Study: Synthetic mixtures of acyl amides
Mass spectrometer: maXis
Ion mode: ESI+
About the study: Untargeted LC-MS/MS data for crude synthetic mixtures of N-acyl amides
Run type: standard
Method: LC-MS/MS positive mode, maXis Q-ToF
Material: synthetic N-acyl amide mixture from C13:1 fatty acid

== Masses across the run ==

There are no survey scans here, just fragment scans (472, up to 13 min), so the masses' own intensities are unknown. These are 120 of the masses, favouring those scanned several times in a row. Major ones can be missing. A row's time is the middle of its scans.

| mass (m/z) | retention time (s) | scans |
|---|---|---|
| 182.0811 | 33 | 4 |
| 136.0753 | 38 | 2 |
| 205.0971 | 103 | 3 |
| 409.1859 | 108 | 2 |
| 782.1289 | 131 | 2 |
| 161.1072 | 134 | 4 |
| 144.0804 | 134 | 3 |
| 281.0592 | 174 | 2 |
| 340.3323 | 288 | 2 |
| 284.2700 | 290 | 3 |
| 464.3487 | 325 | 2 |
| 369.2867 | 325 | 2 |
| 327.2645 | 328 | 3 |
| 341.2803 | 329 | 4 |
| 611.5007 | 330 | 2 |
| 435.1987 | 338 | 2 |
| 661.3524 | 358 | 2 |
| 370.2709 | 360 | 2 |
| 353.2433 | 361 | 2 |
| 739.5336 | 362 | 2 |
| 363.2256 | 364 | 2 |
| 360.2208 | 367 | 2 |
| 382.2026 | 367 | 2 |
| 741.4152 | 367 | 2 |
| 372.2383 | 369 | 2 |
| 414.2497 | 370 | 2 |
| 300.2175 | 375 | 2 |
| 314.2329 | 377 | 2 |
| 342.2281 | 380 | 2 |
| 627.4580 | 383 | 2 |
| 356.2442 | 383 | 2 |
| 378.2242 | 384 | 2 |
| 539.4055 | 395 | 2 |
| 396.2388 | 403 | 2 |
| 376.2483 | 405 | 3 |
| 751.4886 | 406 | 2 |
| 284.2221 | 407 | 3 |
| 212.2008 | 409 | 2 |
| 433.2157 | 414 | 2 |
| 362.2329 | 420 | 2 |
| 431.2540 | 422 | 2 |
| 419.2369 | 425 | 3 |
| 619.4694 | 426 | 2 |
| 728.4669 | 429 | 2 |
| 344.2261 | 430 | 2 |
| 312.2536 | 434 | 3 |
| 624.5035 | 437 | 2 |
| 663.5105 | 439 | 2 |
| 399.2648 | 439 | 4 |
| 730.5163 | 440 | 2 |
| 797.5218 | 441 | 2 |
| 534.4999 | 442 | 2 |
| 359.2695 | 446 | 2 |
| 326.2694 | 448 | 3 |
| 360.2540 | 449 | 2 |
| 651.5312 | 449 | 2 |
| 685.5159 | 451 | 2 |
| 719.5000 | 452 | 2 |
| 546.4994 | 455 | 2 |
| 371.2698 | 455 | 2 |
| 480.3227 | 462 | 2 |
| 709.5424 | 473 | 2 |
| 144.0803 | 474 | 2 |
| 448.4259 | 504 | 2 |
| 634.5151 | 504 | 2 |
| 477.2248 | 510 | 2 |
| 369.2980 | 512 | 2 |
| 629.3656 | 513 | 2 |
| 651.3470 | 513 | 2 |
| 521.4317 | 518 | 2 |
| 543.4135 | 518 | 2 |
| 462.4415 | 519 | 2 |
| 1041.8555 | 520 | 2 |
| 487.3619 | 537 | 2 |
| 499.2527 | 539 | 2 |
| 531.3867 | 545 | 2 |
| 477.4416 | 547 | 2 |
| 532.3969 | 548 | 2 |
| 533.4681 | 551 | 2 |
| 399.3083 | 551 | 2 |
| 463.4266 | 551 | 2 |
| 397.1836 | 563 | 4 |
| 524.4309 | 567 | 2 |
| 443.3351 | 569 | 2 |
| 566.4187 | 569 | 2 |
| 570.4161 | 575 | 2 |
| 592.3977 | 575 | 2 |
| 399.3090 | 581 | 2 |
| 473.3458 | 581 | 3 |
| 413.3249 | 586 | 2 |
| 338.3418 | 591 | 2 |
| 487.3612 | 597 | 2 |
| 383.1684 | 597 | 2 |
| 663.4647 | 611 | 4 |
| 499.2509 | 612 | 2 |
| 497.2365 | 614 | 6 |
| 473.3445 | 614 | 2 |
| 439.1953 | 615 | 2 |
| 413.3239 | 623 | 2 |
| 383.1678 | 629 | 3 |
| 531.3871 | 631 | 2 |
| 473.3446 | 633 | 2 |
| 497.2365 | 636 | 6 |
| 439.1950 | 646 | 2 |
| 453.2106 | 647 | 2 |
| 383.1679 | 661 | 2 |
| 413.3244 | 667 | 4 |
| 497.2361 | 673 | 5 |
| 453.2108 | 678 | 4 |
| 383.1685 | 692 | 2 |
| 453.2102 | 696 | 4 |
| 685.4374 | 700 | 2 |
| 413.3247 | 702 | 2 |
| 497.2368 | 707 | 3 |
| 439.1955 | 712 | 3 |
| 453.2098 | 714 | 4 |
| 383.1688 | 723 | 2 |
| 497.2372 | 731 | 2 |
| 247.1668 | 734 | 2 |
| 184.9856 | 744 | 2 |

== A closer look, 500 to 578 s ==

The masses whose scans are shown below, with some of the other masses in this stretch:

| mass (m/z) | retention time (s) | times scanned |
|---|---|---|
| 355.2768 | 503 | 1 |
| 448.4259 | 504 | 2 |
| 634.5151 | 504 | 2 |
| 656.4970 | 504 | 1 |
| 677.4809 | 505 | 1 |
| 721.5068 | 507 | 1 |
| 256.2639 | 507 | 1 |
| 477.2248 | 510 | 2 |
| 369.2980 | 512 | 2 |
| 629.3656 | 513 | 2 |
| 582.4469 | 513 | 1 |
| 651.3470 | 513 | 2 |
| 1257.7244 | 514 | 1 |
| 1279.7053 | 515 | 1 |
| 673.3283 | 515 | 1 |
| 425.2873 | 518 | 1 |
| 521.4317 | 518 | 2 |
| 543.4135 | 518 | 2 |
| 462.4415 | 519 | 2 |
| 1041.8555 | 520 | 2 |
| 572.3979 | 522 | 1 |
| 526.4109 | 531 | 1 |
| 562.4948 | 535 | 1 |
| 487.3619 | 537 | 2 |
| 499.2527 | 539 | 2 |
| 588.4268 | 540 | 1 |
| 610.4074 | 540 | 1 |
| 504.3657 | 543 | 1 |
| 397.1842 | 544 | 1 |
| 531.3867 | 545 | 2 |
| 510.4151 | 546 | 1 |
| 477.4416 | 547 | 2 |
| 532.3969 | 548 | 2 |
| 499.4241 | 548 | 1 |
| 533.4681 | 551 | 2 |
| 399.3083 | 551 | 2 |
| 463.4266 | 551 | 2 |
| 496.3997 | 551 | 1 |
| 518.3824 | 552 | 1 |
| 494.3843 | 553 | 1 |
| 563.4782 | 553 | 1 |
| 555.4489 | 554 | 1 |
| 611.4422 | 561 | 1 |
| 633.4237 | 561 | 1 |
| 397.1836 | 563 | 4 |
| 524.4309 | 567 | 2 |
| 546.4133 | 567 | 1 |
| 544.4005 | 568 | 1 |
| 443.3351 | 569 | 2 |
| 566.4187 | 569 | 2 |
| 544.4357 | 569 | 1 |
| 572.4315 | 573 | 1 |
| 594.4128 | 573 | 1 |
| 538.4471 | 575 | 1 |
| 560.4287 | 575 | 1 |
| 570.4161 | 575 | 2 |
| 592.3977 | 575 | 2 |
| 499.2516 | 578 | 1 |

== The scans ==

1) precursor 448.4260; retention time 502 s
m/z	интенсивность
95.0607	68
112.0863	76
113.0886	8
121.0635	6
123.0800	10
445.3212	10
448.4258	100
Likely formula C28H53N3O ([M+H]+, ion C28H54N3O+). Estimated probability 0.98. Class: Fatty Acyls.
Structure candidates for C28H53N3O [M+H]+, most likely first:
0.10 histamine-C23:0, CCCCCCCCCCCCCCCCCCCCCCC(=O)NCCc1ncc[nH]1
0.90 other
Annotated peaks:
95.0607 = C5H7N2+
112.0863 = C5H10N3+
123.0800 = C8H11O+
448.4258 = precursor

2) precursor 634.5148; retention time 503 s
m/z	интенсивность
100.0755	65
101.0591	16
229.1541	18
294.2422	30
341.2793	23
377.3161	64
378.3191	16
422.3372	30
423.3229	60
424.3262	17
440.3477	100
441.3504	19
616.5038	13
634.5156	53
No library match. Formula: undetermined. Neutral losses: H2O to 616.5038. By mass alone: 100.0755 C5H10NO+.

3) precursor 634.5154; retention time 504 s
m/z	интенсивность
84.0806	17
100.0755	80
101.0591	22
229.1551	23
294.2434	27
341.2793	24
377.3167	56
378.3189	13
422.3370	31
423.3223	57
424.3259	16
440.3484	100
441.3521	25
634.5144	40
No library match. Formula: undetermined. By mass alone: 100.0755 C5H10NO+, 84.0806 C5H10N+. Possible markers: 84.0806 (lysine or pipecolate immonium).

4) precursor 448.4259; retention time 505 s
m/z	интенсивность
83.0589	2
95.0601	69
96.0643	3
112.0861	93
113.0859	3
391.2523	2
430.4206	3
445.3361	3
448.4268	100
Likely formula C28H53N3O ([M+H]+, ion C28H54N3O+). Estimated probability 0.99. Class: Fatty Acyls.
Structure candidates for C28H53N3O [M+H]+, most likely first:
0.10 histamine-C23:0, CCCCCCCCCCCCCCCCCCCCCCC(=O)NCCc1ncc[nH]1
0.90 other
Annotated peaks:
95.0601 = C5H7N2+
112.0861 = C5H10N3+
448.4268 = precursor

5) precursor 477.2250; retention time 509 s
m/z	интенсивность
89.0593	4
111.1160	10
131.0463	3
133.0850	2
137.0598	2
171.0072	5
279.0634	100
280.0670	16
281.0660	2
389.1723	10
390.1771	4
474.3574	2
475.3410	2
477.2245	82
[M+Na]+ of C27H34O6; a weak lead is CC(C)C(=O)OCC(C)(C)C(OC(=O)c1ccccc1C(=O)OCc1ccccc1)C(C)C or something close to it. Estimated probability 0.55.
Annotated peaks:
111.1160 = C8H15+
279.0634 = C17H11O4+
477.2245 = precursor

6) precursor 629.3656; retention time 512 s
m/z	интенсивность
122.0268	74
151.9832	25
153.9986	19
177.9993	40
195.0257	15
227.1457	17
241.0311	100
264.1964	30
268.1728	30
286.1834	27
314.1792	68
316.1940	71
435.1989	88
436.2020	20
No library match. Formula: undetermined.

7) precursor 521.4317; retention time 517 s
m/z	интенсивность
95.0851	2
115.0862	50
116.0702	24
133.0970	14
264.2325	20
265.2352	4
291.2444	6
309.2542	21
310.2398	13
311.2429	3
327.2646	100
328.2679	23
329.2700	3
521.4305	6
Formula only (level 4): ion C31H57N2O4+; adduct uncertain.
Annotated peaks:
115.0862 = C5H11N2O+
116.0702 = C5H10NO2+
133.0970 = C5H13N2O2+
264.2325 = C17H30NO+
309.2542 = C18H33N2O2+
327.2646 = C18H35N2O3+
521.4305 = precursor

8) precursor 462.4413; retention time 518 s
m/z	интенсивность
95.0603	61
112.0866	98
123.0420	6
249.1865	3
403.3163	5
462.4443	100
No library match. Formula candidates: C29H56N3O+ 0.58. The first would be C29H55N3O as [M+H]+. If C29H56N3O+: assigned ions: 112.0866 C5H10N3+, 95.0603 C5H7N2+.

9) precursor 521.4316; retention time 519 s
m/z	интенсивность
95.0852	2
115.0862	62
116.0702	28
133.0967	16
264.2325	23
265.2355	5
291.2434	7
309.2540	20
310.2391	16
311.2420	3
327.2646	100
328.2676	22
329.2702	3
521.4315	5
Formula only (level 4): ion C31H57N2O4+; adduct uncertain.
Annotated peaks:
115.0862 = C5H11N2O+
116.0702 = C5H10NO2+
133.0967 = C5H13N2O2+
264.2325 = C17H30NO+
291.2434 = C18H31N2O+
309.2540 = C18H33N2O2+
327.2646 = C18H35N2O3+
521.4315 = precursor

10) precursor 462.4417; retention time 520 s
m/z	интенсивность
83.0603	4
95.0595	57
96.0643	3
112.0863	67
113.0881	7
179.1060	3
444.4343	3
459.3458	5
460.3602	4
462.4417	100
Likely formula C29H55N3O ([M+H]+, ion C29H56N3O+). Estimated probability 0.99.
Structure candidates for C29H55N3O [M+H]+, most likely first:
0.17 histamine-C24:0, CCCCCCCCCCCCCCCCCCCCCCCC(=O)NCCc1ncc[nH]1
0.83 other
Annotated peaks:
83.0603 = C4H7N2+
95.0595 = C5H7N2+
112.0863 = C5H10N3+
462.4417 = precursor

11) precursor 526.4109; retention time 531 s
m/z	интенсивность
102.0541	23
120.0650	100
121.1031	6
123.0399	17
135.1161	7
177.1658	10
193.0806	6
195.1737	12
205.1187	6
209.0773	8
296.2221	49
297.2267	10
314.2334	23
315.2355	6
Tentative composition C30H56NO6+. Estimated probability 0.77.
Annotated peaks:
102.0541 = C4H8NO2+
120.0650 = C4H10NO3+
135.1161 = C10H15+
195.1737 = C13H23O+
296.2221 = C17H30NO3+

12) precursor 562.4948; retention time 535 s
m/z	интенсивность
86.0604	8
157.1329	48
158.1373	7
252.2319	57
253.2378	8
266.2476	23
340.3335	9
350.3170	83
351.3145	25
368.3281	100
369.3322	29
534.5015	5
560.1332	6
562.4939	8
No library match. Formula candidates: C34H64N3O3+ 0.40. By mass alone: 157.1329 C8H17N2O+, 86.0604 C4H8NO+.

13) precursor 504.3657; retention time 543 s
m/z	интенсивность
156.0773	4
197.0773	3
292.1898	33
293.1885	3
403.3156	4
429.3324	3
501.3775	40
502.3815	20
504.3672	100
Ion formula C28H51NNaO5+; adduct and structure open. This ion alone may not settle the call.

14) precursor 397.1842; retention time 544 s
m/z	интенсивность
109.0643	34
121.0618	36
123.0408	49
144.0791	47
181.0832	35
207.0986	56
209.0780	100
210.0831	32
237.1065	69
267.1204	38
Likely formula C18H30O8 ([M+Na]+, ion C18H30NaO8+). Estimated probability 0.92.
Annotated peaks:
109.0643 = C7H9O+
121.0618 = C6H10NaO+
123.0408 = C5H8NaO2+
181.0832 = C8H14NaO3+
207.0986 = C10H16NaO3+
209.0780 = C9H14NaO4+
267.1204 = C12H20NaO5+

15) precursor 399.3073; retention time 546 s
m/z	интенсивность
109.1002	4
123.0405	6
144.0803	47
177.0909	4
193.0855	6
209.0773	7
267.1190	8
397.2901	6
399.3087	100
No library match. Formula: undetermined. By mass alone: 144.0803 C10H10N+, 109.1002 C8H13+.

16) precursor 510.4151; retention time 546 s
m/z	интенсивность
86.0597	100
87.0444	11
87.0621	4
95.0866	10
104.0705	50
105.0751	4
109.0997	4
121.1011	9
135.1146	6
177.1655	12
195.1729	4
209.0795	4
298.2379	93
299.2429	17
Likely formula C30H55NO5 ([M+H]+, ion C30H56NO5+). Estimated probability 0.76.
Structure candidates for C30H55NO5 [M+H]+, most likely first:
0.23 2-[8-[(Z)-tridec-9-enoyl]oxypentadecanoylamino]acetic acid, CCCC=CCCCCCCCC(=O)OC(CCCCCCC)CCCCCCC(=O)NCC(=O)O
0.77 other
Annotated peaks:
86.0597 = C4H8NO+
87.0444 = C4H7O2+
104.0705 = C4H10NO2+
121.1011 = C9H13+
195.1729 = C13H23O+
209.0795 = C11H13O4+
298.2379 = C17H32NO3+

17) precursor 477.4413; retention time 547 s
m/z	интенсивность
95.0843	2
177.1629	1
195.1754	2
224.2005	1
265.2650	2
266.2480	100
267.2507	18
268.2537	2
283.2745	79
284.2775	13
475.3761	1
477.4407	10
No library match. Formula candidates: C30H57N2O2+ 0.84. The first would be C30H56N2O2 as [M+H]+. If C30H57N2O2+: assigned product ions: 283.2745 C17H35N2O+, 266.2480 C17H32NO+.

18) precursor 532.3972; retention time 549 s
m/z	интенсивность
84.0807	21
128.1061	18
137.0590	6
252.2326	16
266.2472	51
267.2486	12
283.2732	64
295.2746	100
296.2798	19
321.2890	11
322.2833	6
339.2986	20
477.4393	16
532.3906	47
Elutes with scan 16, and the two masses fit one molecule, C30H55NO5, as [M+H]+ there and [M+Na]+ here. So this ion is probably C30H55NNaO5+.

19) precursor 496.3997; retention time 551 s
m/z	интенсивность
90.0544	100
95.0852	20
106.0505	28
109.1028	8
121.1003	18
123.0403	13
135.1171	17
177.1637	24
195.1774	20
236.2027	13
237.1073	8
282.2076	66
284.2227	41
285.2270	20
Tentative composition C29H54NO5+. Estimated probability 0.81.
Annotated peaks:
90.0544 = C3H8NO2+
95.0852 = C7H11+
106.0505 = C3H8NO3+
121.1003 = C9H13+
135.1171 = C10H15+
177.1637 = C13H21+

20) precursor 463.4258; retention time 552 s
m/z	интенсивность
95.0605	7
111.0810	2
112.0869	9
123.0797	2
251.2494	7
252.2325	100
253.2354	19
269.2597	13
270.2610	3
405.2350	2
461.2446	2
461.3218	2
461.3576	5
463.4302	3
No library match. Formula candidates: C29H55N2O2+ 0.36. By mass alone: 95.0605 C5H7N2+.

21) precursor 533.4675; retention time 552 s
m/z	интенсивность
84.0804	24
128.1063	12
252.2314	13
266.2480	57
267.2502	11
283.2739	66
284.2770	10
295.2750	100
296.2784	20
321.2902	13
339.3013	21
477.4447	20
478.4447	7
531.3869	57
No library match. Formula candidates: C33H61N2O3+ 0.94. The first would be C33H60N2O3 as [M+H]+. If C33H61N2O3+: peaks explained: 339.3013 C20H39N2O2+, 321.2902 C20H37N2O+, 295.2750 C18H35N2O+, 283.2739 C17H35N2O+, 266.2480 C17H32NO+, 252.2314 C16H30NO+, 128.1063 C7H14NO+, 84.0804 C5H10N+.

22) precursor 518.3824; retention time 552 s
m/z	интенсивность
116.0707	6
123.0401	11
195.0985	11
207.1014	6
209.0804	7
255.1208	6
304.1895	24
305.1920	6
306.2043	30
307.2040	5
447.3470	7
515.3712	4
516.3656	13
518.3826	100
Tentatively the lipid FA 23:1 amide of aminoadipate (C29H53NO5, [M+Na]+). This ion alone may not settle the call. Estimated probability 0.64.
Annotated peaks:
116.0707 = C5H10NO2+
195.0985 = C9H16NaO3+
207.1014 = C12H15O3+
209.0804 = C11H13O4+
447.3470 = C28H47O4+
518.3826 = precursor

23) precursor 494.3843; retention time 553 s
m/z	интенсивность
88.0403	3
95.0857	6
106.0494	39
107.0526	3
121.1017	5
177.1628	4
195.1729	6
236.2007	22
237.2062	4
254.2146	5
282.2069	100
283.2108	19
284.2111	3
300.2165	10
Tentative composition C29H52NO5+. Estimated probability 0.79.
Annotated peaks:
95.0857 = C7H11+
106.0494 = C3H8NO3+
121.1017 = C9H13+
177.1628 = C13H21+
195.1729 = C13H23O+
236.2007 = C15H26NO+
282.2069 = C16H28NO3+
300.2165 = C16H30NO4+

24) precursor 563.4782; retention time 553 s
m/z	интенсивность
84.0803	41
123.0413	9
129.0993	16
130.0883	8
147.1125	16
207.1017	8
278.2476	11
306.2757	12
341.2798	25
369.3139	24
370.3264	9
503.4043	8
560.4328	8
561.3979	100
Tentative composition C34H63N2O4+.

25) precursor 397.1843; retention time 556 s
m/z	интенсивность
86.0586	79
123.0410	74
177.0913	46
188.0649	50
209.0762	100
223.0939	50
Likely formula C18H30O8 ([M+Na]+, ion C18H30NaO8+). This scan alone may not settle the call. Estimated probability 0.83.
Annotated peaks:
123.0410 = C5H8NaO2+
177.0913 = C11H13O2+
223.0939 = C10H16NaO4+

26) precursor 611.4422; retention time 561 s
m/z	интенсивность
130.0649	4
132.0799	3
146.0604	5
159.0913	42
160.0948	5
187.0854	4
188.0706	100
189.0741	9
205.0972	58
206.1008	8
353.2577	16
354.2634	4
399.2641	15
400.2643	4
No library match. Formula candidates: C37H59N2O5+ 0.48. By mass alone: 159.0913 C10H11N2+. Possible markers: 159.0913 (tryptophan immonium).

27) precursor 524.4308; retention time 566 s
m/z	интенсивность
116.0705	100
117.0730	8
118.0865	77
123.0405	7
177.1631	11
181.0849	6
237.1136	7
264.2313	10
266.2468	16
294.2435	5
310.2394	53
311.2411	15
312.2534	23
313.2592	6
Likely formula C31H57NO5 ([M+H]+, ion C31H58NO5+). Estimated probability 0.88. Class: Carboxylic acids and derivatives.
Annotated peaks:
116.0705 = C5H10NO2+
118.0865 = C5H12NO2+
177.1631 = C13H21+
181.0849 = C10H13O3+
264.2313 = C17H30NO+
266.2468 = C17H32NO+
312.2534 = C18H34NO3+

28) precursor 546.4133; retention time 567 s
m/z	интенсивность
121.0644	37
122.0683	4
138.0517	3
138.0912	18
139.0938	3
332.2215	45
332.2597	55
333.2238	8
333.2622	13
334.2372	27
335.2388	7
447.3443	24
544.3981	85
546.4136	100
Appears at about the same time as scan 27, and the two masses fit one molecule, C31H57NO5, as [M+H]+ there and [M+Na]+ here. So this ion is probably C31H57NNaO5+.

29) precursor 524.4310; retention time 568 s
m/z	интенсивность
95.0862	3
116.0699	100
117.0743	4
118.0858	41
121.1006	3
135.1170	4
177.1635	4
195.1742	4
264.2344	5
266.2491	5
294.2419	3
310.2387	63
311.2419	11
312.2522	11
Likely formula C31H57NO5 ([M+H]+, ion C31H58NO5+). Estimated probability 0.89.
Annotated peaks:
116.0699 = C5H10NO2+
118.0858 = C5H12NO2+
177.1635 = C13H21+
195.1742 = C13H23O+
312.2522 = C18H34NO3+

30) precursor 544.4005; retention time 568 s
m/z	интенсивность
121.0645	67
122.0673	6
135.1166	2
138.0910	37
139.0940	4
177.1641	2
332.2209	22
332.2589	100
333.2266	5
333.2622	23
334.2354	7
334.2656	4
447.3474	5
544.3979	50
Tentative composition C33H54NO5+. Estimated probability 0.66.
Annotated peaks:
121.0645 = C8H9O+
138.0910 = C8H12NO+
332.2209 = C20H30NO3+
332.2589 = C21H34NO2+
334.2354 = C20H32NO3+
447.3474 = C28H47O4+ loss of C5H7NO
544.3979 = precursor

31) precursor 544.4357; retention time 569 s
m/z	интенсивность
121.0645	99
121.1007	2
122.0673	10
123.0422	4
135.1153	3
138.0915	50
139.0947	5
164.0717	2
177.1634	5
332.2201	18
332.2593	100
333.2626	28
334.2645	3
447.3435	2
Tentative composition C34H58NO4+. Estimated probability 0.56.
Annotated peaks:
121.0645 = C8H9O+
138.0915 = C8H12NO+
177.1634 = C13H21+
332.2201 = C20H30NO3+

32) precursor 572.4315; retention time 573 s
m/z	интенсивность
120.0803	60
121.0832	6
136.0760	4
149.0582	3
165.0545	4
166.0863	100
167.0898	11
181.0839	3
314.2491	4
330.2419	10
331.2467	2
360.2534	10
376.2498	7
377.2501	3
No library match. Formula: undetermined. By mass alone: 166.0863 C9H12NO2+, 120.0803 C8H10N+. Possible markers: 120.0803 (phenylalanine immonium).

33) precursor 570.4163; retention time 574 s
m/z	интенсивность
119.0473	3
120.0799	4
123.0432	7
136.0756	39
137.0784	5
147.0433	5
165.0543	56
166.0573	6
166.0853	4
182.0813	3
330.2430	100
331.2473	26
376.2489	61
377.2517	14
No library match. Formula candidates: C35H56NO5+ 0.84. If C35H56NO5+: fragment formulas: 376.2489 C22H34NO4+, 330.2430 C21H32NO2+, 165.0543 C9H9O3+, 147.0433 C9H7O2+, 123.0432 C7H7O2+.

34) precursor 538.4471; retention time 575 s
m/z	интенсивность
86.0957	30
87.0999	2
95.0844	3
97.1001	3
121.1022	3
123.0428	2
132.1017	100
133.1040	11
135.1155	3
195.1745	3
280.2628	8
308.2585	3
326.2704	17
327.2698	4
Ion formula C32H60NO5+; adduct and structure open. Estimated probability 0.93. Class: Carboxylic acids and derivatives.
Annotated peaks:
86.0957 = C5H12N+
132.1017 = C6H14NO2+
280.2628 = C18H34NO+

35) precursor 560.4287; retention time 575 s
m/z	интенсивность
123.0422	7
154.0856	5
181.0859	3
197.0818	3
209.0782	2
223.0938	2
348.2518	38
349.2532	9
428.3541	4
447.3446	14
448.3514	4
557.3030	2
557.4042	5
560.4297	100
Ion formula C32H59NNaO5+; adduct and structure open. This ion alone may not settle the call. Estimated probability 0.91.
Annotated peaks:
123.0422 = C5H8NaO2+
154.0856 = C8H12NO2+
181.0859 = C10H13O3+
209.0782 = C9H14NaO4+
223.0938 = C10H16NaO4+
348.2518 = C21H34NO3+
560.4297 = precursor

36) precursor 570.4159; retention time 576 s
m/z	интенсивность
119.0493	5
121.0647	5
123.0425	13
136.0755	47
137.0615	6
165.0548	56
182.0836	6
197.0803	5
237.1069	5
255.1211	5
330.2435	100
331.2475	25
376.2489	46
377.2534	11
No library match. Formula: undetermined. By mass alone: 136.0755 C8H10NO+, 121.0647 C8H9O+. Possible markers: 136.0755 (tyrosine immonium).

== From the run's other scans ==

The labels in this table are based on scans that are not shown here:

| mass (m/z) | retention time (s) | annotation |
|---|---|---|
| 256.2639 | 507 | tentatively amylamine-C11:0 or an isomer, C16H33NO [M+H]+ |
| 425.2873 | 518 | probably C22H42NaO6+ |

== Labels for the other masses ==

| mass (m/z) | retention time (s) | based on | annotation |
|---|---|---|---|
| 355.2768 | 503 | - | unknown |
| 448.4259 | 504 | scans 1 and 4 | probably C28H53N3O [M+H]+ |
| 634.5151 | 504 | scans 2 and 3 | unknown |
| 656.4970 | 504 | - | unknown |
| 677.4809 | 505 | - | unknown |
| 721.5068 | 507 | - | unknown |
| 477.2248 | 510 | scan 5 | tentatively CC(C)C(=O)OCC(C)(C)C(OC(=O)c1ccccc1C(=O)OCc1ccccc1)C(C)C or an isomer, C27H34O6 [M+Na]+, usually a lab contaminant |
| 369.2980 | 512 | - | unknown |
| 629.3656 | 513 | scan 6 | unknown |
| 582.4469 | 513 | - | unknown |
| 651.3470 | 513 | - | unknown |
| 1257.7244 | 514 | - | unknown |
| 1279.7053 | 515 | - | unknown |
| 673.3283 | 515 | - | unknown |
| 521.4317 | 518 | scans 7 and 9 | C31H57N2O4+ |
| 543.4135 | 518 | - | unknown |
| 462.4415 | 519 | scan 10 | probably C29H55N3O [M+H]+ |
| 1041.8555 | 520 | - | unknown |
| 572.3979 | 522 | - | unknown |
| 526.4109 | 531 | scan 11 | tentatively C30H56NO6+ |
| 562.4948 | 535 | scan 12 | unknown |
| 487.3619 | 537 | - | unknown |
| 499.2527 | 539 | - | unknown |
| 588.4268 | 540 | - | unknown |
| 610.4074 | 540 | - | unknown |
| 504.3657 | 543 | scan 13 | probably C28H51NNaO5+ |
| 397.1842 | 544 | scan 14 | probably C18H30O8 [M+Na]+ |
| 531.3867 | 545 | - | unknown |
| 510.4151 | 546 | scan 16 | probably C30H55NO5 [M+H]+ |
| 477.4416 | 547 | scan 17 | unknown |
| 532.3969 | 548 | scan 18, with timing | probably [M+Na]+ of the molecule that gives 510.4151 (C30H55NO5) |
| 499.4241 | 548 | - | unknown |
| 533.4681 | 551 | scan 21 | unknown |
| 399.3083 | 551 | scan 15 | unknown |
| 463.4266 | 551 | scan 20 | unknown |
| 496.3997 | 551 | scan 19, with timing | probably [M+H]+ of the molecule that gives 518.3824 (tentatively FA 23:1 amide of aminoadipate) |
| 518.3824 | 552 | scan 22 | tentatively FA 23:1 amide of aminoadipate, C29H53NO5 [M+Na]+ |
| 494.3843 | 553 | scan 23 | tentatively C29H52NO5+ |
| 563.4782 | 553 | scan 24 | tentatively C34H63N2O4+ |
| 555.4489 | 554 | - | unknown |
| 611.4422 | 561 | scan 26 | unknown |
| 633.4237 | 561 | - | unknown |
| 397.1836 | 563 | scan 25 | probably C18H30O8 [M+Na]+ |
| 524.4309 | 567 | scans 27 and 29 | probably C31H57NO5 [M+H]+ |
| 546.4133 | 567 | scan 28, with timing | probably [M+Na]+ of the molecule that gives 524.4309 (C31H57NO5) |
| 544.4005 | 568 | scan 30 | tentatively C33H54NO5+ |
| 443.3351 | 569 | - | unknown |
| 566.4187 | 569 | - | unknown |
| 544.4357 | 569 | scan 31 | tentatively C34H58NO4+ |
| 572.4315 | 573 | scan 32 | unknown |
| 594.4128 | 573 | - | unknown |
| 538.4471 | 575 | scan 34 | C32H60NO5+ |
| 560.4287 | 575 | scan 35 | probably C32H59NNaO5+ |
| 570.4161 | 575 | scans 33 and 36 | unknown |
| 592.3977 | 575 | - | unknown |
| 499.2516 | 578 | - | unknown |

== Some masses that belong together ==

- At 546 s, 2 masses probably come from one molecule, C30H55NO5: 510.4151 [M+H]+ and 532.3969 [M+Na]+.
- At 552 s, 2 masses probably come from one molecule, tentatively FA 23:1 amide of aminoadipate (C29H53NO5): 518.3824 [M+Na]+ and 496.3997 [M+H]+.
- At 567 s, 2 masses probably come from one molecule, C31H57NO5: 524.4309 [M+H]+ and 546.4133 [M+Na]+.